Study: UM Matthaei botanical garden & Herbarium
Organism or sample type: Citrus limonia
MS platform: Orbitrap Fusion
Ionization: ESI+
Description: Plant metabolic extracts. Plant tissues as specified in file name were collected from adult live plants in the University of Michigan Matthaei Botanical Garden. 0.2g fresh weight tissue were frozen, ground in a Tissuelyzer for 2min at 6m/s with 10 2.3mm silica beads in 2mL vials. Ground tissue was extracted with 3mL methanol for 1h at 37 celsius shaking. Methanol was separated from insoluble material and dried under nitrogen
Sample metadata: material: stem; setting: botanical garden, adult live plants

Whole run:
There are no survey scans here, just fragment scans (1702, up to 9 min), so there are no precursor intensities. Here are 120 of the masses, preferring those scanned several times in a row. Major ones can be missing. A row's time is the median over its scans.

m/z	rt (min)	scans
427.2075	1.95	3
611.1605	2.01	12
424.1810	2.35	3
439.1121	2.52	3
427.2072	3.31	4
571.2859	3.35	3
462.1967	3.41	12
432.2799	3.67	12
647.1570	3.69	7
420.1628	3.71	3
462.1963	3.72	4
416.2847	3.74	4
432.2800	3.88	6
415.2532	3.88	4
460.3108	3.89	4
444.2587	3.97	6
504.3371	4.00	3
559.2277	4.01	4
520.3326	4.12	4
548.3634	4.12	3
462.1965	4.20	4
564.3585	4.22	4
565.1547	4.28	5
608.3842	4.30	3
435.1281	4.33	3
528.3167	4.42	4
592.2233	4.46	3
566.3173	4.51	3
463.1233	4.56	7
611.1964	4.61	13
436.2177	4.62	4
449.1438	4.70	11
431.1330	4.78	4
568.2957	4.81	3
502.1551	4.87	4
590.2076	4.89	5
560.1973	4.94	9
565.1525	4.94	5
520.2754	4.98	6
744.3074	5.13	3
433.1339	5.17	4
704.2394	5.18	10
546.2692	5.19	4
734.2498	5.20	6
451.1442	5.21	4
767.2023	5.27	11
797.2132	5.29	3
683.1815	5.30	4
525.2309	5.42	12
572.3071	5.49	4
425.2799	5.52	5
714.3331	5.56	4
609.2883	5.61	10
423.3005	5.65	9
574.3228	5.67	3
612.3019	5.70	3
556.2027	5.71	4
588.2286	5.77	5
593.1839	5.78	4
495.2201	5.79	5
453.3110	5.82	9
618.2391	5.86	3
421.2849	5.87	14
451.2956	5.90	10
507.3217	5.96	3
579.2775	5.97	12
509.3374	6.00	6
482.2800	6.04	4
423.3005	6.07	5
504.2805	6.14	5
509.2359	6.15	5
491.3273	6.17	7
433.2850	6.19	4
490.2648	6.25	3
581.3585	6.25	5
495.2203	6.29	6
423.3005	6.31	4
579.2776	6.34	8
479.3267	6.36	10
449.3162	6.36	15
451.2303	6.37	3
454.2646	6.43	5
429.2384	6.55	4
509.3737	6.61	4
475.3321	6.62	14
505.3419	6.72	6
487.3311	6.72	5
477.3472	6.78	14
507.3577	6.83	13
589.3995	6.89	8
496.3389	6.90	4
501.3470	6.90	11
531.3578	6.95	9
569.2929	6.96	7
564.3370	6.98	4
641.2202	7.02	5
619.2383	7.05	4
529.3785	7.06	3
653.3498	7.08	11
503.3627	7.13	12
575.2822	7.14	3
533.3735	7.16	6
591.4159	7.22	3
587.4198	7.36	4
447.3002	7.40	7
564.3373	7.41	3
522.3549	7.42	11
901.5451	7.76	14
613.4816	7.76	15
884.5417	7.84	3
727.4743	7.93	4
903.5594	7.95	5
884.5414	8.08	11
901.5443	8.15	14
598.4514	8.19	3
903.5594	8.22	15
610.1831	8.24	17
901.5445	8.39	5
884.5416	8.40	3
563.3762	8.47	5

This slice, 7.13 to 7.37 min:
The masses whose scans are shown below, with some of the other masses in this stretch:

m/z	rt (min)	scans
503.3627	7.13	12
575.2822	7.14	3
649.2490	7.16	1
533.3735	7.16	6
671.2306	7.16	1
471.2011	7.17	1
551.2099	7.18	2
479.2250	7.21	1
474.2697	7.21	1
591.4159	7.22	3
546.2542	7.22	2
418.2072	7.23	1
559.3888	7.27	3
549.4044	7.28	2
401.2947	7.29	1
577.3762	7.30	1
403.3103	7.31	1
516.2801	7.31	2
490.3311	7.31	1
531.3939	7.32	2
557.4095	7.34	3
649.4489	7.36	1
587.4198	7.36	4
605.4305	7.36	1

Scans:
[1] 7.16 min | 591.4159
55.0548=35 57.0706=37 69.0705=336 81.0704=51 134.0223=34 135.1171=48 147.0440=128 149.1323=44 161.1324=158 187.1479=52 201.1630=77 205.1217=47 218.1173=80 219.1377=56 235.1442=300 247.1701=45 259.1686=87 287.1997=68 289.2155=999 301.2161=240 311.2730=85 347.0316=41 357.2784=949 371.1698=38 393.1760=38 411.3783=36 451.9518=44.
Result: Fragments with one fitting formula: 161.1324 C12H17+, 81.0704 C6H9+, 69.0705 C5H9+.

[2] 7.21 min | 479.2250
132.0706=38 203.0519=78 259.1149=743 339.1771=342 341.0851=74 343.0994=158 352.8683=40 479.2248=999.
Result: Ion C23H36NaO9+, likely [M+Na]+ of C23H36O9; structure open. This ion alone may not settle the call. Estimated probability 0.90.
Peak formulas, by exact mass: m/z 203.0519 C6H12NaO6+; m/z 259.1149 C10H20NaO6+; m/z 339.1771 C16H28NaO6+ (loss of C7H8O3); m/z 341.0851 C13H18NaO9+ (loss of C10H18); m/z 343.0994 C13H20NaO9+ (loss of C10H16); m/z 479.2248 C23H36NaO9+ (precursor)

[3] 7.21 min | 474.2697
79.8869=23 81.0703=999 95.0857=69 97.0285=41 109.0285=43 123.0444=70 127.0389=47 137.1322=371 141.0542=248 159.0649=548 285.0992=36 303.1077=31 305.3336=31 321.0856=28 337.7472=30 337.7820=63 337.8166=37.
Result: Appears at about the same time as scan 2, and the two masses fit one molecule, C23H36O9, as [M+Na]+ there and [M+NH4]+ here. The ion is then C23H40NO9+.
Peak formulas, by exact mass: m/z 81.0703 C6H9+; m/z 95.0857 C7H11+; m/z 97.0285 C5H5O2+; m/z 109.0285 C6H5O2+; m/z 123.0444 C7H7O2+; m/z 127.0389 C6H7O3+; m/z 137.1322 C10H17+; m/z 141.0542 C7H9O3+; m/z 159.0649 C7H11O4+

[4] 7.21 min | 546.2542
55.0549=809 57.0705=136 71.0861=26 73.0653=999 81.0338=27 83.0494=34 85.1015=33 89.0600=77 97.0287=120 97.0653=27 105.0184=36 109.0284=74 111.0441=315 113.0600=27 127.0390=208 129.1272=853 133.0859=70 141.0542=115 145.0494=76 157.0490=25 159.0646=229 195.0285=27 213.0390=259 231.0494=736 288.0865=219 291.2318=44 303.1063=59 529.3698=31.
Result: Tentative composition C25H40NO12+. Estimated probability 0.65.
Peak formulas, by exact mass: m/z 55.0549 C4H7+; m/z 57.0705 C4H9+; m/z 73.0653 C4H9O+; m/z 89.0600 C4H9O2+; m/z 97.0287 C5H5O2+; m/z 109.0284 C6H5O2+; m/z 111.0441 C6H7O2+; m/z 127.0390 C6H7O3+; m/z 129.1272 C8H17O+; m/z 133.0859 C6H13O3+; m/z 141.0542 C7H9O3+; m/z 145.0494 C6H9O4+; m/z 159.0646 C7H11O4+; m/z 213.0390 C9H9O6+; m/z 231.0494 C9H11O7+; m/z 288.0865 C15H14NO5+; m/z 291.2318 C19H31O2+

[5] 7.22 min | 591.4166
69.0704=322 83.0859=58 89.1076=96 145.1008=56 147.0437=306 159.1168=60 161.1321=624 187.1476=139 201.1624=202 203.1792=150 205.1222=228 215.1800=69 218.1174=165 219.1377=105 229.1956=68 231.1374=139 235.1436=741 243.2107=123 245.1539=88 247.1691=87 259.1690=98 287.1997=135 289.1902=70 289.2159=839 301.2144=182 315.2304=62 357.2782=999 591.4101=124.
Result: Fragments with one fitting formula: 159.1168 C12H15+, 145.1008 C11H13+, 89.1076 C4H13N2+, 83.0859 C6H11+, 69.0704 C5H9+.

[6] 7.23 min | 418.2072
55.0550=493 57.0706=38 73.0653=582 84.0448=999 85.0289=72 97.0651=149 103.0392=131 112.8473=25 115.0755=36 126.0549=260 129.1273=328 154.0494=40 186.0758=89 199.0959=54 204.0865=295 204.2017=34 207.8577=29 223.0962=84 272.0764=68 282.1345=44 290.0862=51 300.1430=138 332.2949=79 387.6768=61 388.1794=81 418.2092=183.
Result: Tentative composition C19H32NO9+. Estimated probability 0.72.
Peak formulas, by exact mass: m/z 55.0550 C4H7+; m/z 73.0653 C4H9O+; m/z 84.0448 C4H6NO+; m/z 85.0289 C4H5O2+; m/z 97.0651 C6H9O+; m/z 103.0392 C4H7O3+; m/z 126.0549 C6H8NO2+; m/z 129.1273 C8H17O+; m/z 154.0494 C7H8NO3+; m/z 186.0758 C8H12NO4+; m/z 199.0959 C10H15O4+; m/z 204.0865 C8H14NO5+; m/z 223.0962 C12H15O4+ (loss of C7H17NO5); m/z 272.0764 C11H14NO7+ (loss of C8H18O2); m/z 282.1345 C14H20NO5+ (loss of C5H12O4); m/z 418.2092 C19H32NO9+ (precursor)

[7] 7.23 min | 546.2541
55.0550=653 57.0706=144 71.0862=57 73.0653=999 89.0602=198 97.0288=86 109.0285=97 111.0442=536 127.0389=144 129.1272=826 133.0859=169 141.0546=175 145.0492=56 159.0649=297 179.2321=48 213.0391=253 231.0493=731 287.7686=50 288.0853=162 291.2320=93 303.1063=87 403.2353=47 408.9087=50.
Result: Tentative composition C25H40NO12+. Estimated probability 0.65.
Peak formulas, by exact mass: m/z 55.0550 C4H7+; m/z 57.0706 C4H9+; m/z 71.0862 C5H11+; m/z 73.0653 C4H9O+; m/z 89.0602 C4H9O2+; m/z 97.0288 C5H5O2+; m/z 109.0285 C6H5O2+; m/z 111.0442 C6H7O2+; m/z 127.0389 C6H7O3+; m/z 129.1272 C8H17O+; m/z 133.0859 C6H13O3+; m/z 141.0546 C7H9O3+; m/z 145.0492 C6H9O4+; m/z 159.0649 C7H11O4+; m/z 213.0391 C9H9O6+; m/z 231.0493 C9H11O7+; m/z 291.2320 C19H31O2+

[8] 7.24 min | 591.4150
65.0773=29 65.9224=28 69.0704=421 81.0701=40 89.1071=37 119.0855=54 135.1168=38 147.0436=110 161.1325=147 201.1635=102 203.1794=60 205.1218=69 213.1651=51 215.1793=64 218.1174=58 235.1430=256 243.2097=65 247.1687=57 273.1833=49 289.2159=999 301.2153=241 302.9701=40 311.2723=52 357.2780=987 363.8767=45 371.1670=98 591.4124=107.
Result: Fragments with one fitting formula: 161.1325 C12H17+, 119.0855 C9H11+, 69.0704 C5H9+.

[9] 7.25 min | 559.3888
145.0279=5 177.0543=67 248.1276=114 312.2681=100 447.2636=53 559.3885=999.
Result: Formula candidates: C36H51N2O3+ 0.63. The first would be C36H50N2O3 as [M+H]+. Assuming C36H51N2O3+: fragment formulas: 447.2636 C28H35N2O3+, 312.2681 C22H34N+, 248.1276 C14H18NO3+, 177.0543 C10H9O3+, 145.0279 C9H5O2+.

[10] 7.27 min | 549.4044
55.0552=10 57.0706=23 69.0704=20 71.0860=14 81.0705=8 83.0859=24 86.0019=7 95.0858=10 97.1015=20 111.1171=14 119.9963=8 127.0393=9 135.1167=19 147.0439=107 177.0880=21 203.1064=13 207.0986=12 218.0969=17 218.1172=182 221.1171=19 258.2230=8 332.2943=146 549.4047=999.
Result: Tentative composition C35H53N2O3+. Estimated probability 0.58.
Peak formulas, by exact mass: m/z 55.0552 C4H7+; m/z 57.0706 C4H9+; m/z 69.0704 C5H9+; m/z 71.0860 C5H11+; m/z 81.0705 C6H9+; m/z 83.0859 C6H11+; m/z 95.0858 C7H11+; m/z 97.1015 C7H13+; m/z 111.1171 C8H15+; m/z 127.0393 C6H7O3+; m/z 135.1167 C10H15+; m/z 147.0439 C9H7O2+; m/z 203.1064 C13H15O2+; m/z 218.0969 C16H12N+; m/z 218.1172 C13H16NO2+; m/z 221.1171 C13H17O3+; m/z 332.2943 C22H38NO+; m/z 549.4047 C35H53N2O3+ (precursor)

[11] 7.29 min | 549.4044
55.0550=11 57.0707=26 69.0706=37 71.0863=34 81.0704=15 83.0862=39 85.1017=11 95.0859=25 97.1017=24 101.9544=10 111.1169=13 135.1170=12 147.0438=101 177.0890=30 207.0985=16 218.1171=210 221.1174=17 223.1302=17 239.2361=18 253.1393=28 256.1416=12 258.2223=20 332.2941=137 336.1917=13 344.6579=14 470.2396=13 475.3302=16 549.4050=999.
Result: Tentative composition C35H53N2O3+. Estimated probability 0.58.
Peak formulas, by exact mass: m/z 55.0550 C4H7+; m/z 57.0707 C4H9+; m/z 69.0706 C5H9+; m/z 71.0863 C5H11+; m/z 81.0704 C6H9+; m/z 83.0862 C6H11+; m/z 85.1017 C6H13+; m/z 95.0859 C7H11+; m/z 97.1017 C7H13+; m/z 111.1169 C8H15+; m/z 135.1170 C10H15+; m/z 147.0438 C9H7O2+; m/z 218.1171 C13H16NO2+; m/z 221.1174 C13H17O3+; m/z 258.2223 C18H28N+; m/z 332.2941 C22H38NO+; m/z 549.4050 C35H53N2O3+ (precursor)

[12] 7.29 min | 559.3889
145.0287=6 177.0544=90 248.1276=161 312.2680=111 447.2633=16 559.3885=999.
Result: Formula candidates: C36H51N2O3+ 0.70. The first would be C36H50N2O3 as [M+H]+. Assuming C36H51N2O3+: assigned ions: 447.2633 C28H35N2O3+, 312.2680 C22H34N+, 248.1276 C14H18NO3+, 177.0544 C10H9O3+.

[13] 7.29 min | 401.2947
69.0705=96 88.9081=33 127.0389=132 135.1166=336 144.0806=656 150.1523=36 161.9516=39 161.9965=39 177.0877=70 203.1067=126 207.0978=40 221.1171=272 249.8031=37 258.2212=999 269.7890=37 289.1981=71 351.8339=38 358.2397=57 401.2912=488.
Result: Tentative composition C28H37N2+. Estimated probability 0.88. Class: Indoles and derivatives.
Peak formulas, by exact mass: m/z 69.0705 C5H9+; m/z 135.1166 C10H15+; m/z 144.0806 C10H10N+; m/z 258.2212 C18H28N+ (loss of C10H9N); m/z 401.2912 C28H37N2+ (precursor)

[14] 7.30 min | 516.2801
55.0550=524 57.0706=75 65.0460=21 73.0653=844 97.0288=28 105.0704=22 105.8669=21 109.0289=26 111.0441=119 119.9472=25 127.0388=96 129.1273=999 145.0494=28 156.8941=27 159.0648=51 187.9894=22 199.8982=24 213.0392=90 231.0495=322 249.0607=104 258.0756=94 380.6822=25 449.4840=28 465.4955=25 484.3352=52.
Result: Tentative composition C25H42NO10+. Estimated probability 0.51.
Peak formulas, by exact mass: m/z 55.0550 C4H7+; m/z 57.0706 C4H9+; m/z 73.0653 C4H9O+; m/z 111.0441 C6H7O2+; m/z 127.0388 C6H7O3+; m/z 129.1273 C8H17O+; m/z 159.0648 C7H11O4+; m/z 213.0392 C9H9O6+; m/z 231.0495 C9H11O7+; m/z 249.0607 C9H13O8+; m/z 258.0756 C14H12NO4+

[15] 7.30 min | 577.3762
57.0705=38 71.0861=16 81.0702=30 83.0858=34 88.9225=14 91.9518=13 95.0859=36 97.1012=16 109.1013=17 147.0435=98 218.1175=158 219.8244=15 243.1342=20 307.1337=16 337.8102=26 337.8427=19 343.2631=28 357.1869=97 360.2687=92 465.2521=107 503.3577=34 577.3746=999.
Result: Fragments with one fitting formula: 109.1013 C8H13+, 97.1012 C7H13+, 95.0859 C7H11+, 83.0858 C6H11+, 81.0702 C6H9+, 71.0861 C5H11+.

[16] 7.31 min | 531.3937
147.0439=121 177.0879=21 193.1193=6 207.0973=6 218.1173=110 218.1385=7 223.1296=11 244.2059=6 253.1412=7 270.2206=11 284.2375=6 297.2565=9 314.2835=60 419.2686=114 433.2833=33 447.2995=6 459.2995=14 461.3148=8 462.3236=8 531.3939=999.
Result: Tentative composition C35H51N2O2+. Estimated probability 0.65.
Peak formulas, by exact mass: m/z 147.0439 C9H7O2+; m/z 218.1173 C13H16NO2+; m/z 244.2059 C17H26N+; m/z 284.2375 C20H30N+; m/z 314.2835 C22H36N+; m/z 419.2686 C27H35N2O2+ (loss of C8H16); m/z 459.2995 C30H39N2O2+ (loss of C5H12); m/z 531.3939 C35H51N2O2+ (precursor)

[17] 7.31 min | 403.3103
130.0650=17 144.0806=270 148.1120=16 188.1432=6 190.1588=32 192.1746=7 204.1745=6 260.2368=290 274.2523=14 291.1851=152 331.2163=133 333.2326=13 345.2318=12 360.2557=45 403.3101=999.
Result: Ion formula C28H39N2+; adduct and structure open. Estimated probability 0.95. Class: Indoles and derivatives.
Peak formulas, by exact mass: m/z 130.0650 C9H8N+; m/z 144.0806 C10H10N+; m/z 148.1120 C10H14N+; m/z 190.1588 C13H20N+; m/z 260.2368 C18H30N+ (loss of C10H9N); m/z 274.2523 C19H32N+ (loss of C9H7N); m/z 291.1851 C20H23N2+ (loss of C8H16); m/z 331.2163 C23H27N2+ (loss of C5H12); m/z 333.2326 C23H29N2+ (loss of C5H10); m/z 345.2318 C24H29N2+ (loss of C4H10); m/z 360.2557 C25H32N2+•; m/z 403.3101 C28H39N2+ (precursor)

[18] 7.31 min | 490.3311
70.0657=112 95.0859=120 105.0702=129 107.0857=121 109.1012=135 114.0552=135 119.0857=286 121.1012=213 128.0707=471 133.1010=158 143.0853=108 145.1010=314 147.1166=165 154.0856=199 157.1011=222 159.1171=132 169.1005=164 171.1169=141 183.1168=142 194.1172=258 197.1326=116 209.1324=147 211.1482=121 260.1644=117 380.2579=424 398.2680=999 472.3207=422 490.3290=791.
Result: Mass differences fit H2O to 472.3207. Fragments with one fitting formula: 171.1169 C13H15+, 159.1171 C12H15+, 157.1011 C12H13+, 147.1166 C11H15+, 145.1010 C11H13+, 143.0853 C11H11+, 133.1010 C10H13+, 128.0707 C6H10NO2+, 121.1012 C9H13+, 119.0857 C9H11+, 114.0552 C5H8NO2+, 109.1012 C8H13+, 107.0857 C8H11+, 105.0702 C8H9+, 95.0859 C7H11+, 70.0657 C4H8N+.

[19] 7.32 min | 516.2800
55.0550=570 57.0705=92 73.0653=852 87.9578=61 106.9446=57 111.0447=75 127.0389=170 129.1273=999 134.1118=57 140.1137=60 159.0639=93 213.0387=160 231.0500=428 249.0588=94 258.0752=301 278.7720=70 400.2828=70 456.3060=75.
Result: Tentative composition C25H42NO10+. Estimated probability 0.51.
Peak formulas, by exact mass: m/z 55.0550 C4H7+; m/z 57.0705 C4H9+; m/z 73.0653 C4H9O+; m/z 111.0447 C6H7O2+; m/z 127.0389 C6H7O3+; m/z 129.1273 C8H17O+; m/z 213.0387 C9H9O6+; m/z 231.0500 C9H11O7+

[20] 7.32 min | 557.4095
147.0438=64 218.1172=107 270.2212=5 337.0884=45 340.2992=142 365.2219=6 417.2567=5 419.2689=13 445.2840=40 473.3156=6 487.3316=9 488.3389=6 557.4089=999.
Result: Formula candidates: C37H53N2O2+ 0.75. The first would be C37H52N2O2 as [M+H]+. Assuming C37H53N2O2+: peaks explained: 487.3316 C32H43N2O2+, 473.3156 C31H41N2O2+, 445.2840 C29H37N2O2+, 419.2689 C27H35N2O2+, 365.2219 C23H29N2O2+, 340.2992 C24H38N+, 218.1172 C13H16NO2+, 147.0438 C9H7O2+.

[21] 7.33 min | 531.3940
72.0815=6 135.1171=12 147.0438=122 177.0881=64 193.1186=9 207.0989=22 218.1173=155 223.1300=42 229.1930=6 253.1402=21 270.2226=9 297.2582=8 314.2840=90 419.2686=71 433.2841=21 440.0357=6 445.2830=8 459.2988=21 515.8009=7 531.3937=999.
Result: Tentative composition C35H51N2O2+. Estimated probability 0.65.
Peak formulas, by exact mass: m/z 135.1171 C10H15+; m/z 147.0438 C9H7O2+; m/z 218.1173 C13H16NO2+; m/z 270.2226 C19H28N+; m/z 297.2582 C22H33+; m/z 314.2840 C22H36N+; m/z 419.2686 C27H35N2O2+ (loss of C8H16); m/z 433.2841 C28H37N2O2+ (loss of C7H14); m/z 531.3937 C35H51N2O2+ (precursor)

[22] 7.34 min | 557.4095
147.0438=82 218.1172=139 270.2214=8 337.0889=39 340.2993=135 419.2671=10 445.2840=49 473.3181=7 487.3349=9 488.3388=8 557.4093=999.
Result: Formula candidates: C37H53N2O2+ 0.72. The first would be C37H52N2O2 as [M+H]+. Assuming C37H53N2O2+: fragments: 473.3181 C31H41N2O2+, 445.2840 C29H37N2O2+, 340.2993 C24H38N+, 270.2214 C19H28N+, 218.1172 C13H16NO2+, 147.0438 C9H7O2+.

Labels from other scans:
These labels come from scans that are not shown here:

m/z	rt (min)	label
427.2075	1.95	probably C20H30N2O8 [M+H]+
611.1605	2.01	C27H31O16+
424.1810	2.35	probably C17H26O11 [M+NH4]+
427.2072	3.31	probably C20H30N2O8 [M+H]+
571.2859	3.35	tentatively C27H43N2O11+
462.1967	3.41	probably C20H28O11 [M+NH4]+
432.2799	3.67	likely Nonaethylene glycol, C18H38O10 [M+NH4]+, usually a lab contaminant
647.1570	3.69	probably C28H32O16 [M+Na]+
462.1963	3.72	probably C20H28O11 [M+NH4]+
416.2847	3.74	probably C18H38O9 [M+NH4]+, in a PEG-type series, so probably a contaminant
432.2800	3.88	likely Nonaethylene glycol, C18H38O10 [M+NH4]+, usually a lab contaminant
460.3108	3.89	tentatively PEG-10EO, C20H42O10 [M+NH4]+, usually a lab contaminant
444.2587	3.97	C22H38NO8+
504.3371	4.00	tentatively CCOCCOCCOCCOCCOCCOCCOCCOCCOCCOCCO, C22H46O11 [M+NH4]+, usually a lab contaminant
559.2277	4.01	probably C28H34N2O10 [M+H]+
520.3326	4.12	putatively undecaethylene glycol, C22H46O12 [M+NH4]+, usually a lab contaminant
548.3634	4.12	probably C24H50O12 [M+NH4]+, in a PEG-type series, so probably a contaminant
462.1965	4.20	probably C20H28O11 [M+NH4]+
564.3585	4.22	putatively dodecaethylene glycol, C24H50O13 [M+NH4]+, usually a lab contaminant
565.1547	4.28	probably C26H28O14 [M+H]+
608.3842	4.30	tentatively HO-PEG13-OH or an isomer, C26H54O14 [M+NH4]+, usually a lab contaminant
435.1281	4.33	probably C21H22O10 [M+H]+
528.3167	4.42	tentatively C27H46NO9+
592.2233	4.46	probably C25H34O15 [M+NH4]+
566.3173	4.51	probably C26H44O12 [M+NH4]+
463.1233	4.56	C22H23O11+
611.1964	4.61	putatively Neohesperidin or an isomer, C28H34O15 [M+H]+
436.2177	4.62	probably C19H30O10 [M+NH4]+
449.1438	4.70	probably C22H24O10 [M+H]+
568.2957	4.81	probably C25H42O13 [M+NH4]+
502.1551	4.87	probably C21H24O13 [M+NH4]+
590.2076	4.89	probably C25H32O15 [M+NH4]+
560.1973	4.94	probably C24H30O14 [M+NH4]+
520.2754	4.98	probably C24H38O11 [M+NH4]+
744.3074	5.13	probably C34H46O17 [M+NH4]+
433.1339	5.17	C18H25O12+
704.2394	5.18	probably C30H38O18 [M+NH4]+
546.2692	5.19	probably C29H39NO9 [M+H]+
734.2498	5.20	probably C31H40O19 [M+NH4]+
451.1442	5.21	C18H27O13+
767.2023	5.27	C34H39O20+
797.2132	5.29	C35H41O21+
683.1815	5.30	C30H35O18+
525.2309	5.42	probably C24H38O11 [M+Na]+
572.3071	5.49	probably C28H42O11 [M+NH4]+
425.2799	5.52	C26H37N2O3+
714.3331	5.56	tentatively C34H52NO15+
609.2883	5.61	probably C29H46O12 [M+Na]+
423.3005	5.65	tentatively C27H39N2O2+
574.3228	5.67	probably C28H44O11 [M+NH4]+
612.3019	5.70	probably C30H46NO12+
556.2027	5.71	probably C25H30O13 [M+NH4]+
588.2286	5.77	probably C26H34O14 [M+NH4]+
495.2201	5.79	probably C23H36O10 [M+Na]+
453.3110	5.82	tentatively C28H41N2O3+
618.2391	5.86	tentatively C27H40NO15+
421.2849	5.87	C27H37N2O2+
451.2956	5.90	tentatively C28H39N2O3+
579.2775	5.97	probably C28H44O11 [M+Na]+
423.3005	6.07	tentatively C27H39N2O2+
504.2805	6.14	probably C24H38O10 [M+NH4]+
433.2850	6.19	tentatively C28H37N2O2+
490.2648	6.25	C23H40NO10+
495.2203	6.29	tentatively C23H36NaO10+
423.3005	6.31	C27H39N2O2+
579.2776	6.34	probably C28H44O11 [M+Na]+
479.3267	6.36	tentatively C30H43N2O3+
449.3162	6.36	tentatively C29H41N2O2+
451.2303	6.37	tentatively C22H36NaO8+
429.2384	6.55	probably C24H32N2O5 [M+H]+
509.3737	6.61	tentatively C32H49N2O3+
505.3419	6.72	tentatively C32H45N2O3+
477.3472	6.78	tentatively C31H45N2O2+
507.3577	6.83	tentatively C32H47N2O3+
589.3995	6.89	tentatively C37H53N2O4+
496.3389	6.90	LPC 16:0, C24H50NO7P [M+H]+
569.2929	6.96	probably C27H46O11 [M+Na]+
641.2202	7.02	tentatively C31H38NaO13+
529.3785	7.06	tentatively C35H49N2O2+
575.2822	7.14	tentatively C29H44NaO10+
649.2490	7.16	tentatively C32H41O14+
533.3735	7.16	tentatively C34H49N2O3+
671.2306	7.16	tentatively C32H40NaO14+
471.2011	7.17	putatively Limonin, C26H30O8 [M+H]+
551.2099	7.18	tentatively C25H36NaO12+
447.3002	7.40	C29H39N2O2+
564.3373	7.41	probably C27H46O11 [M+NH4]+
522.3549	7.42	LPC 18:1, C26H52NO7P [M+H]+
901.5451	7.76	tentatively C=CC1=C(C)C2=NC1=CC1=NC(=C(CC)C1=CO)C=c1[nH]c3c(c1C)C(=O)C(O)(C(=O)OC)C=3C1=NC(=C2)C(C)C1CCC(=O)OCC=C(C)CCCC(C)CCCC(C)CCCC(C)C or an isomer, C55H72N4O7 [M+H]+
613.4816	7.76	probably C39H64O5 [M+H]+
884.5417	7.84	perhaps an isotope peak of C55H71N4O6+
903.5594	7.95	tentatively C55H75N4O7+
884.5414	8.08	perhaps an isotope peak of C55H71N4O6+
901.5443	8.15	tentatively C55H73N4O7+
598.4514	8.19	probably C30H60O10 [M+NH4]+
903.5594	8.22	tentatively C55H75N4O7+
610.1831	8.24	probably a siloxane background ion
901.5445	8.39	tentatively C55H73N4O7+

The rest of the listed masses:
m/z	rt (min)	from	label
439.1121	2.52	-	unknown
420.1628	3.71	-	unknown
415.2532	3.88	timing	probably [M+H]+ of the molecule that gives 432.2800 (likely Nonaethylene glycol), usually a lab contaminant
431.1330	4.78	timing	probably [M+H-H2O]+ of the molecule that gives 449.1438 (C22H24O10)
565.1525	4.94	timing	probably [M+Na]+ of the molecule that gives 560.1973 (C24H30O14)
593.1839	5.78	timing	probably [M+Na]+ of the molecule that gives 588.2286 (C26H34O14)
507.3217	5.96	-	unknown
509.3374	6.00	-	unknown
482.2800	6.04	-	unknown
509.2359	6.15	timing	probably [M+Na]+ of the molecule that gives 504.2805 (C24H38O10)
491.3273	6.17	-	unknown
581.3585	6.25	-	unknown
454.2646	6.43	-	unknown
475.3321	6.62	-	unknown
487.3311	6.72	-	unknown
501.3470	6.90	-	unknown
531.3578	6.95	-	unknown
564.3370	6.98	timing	probably [M+NH4]+ of the molecule that gives 569.2929 (C27H46O11)
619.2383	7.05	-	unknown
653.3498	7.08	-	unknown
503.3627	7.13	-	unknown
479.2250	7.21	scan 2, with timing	probably [M+Na]+ of the molecule that gives 474.2697 (C23H36O9)
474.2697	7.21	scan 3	probably C23H36O9 [M+NH4]+
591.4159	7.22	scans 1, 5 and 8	unknown
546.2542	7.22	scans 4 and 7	tentatively C25H40NO12+
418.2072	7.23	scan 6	tentatively C19H32NO9+
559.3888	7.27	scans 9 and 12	unknown
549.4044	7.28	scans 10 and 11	tentatively C35H53N2O3+
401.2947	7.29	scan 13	tentatively C28H37N2+
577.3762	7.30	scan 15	unknown
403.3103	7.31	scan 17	C28H39N2+
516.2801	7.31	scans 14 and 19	tentatively C25H42NO10+
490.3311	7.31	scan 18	unknown
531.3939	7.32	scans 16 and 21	tentatively C35H51N2O2+
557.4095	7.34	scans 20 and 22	unknown
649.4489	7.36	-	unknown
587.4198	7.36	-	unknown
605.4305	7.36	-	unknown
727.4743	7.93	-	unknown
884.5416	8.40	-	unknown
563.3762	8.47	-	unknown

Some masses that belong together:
- At 3.88 min, 2 masses probably come from one molecule, likely Nonaethylene glycol (C18H38O10), usually a lab contaminant: 432.2800 [M+NH4]+ and 415.2532 [M+H]+.
- At 4.70 min, 2 masses probably come from one molecule, C22H24O10: 449.1438 [M+H]+ and 431.1330 [M+H-H2O]+.
- At 4.94 min, 2 masses probably come from one molecule, C24H30O14: 560.1973 [M+NH4]+ and 565.1525 [M+Na]+.
- At 5.77 min, 2 masses probably come from one molecule, C26H34O14: 588.2286 [M+NH4]+ and 593.1839 [M+Na]+.
- At 6.14 min, 2 masses probably come from one molecule, C24H38O10: 504.2805 [M+NH4]+ and 509.2359 [M+Na]+.
- At 6.96 min, 2 masses probably come from one molecule, C27H46O11: 569.2929 [M+Na]+ and 564.3370 [M+NH4]+.
- At 7.21 min, 2 masses probably come from one molecule, C23H36O9: 474.2697 [M+NH4]+ and 479.2250 [M+Na]+.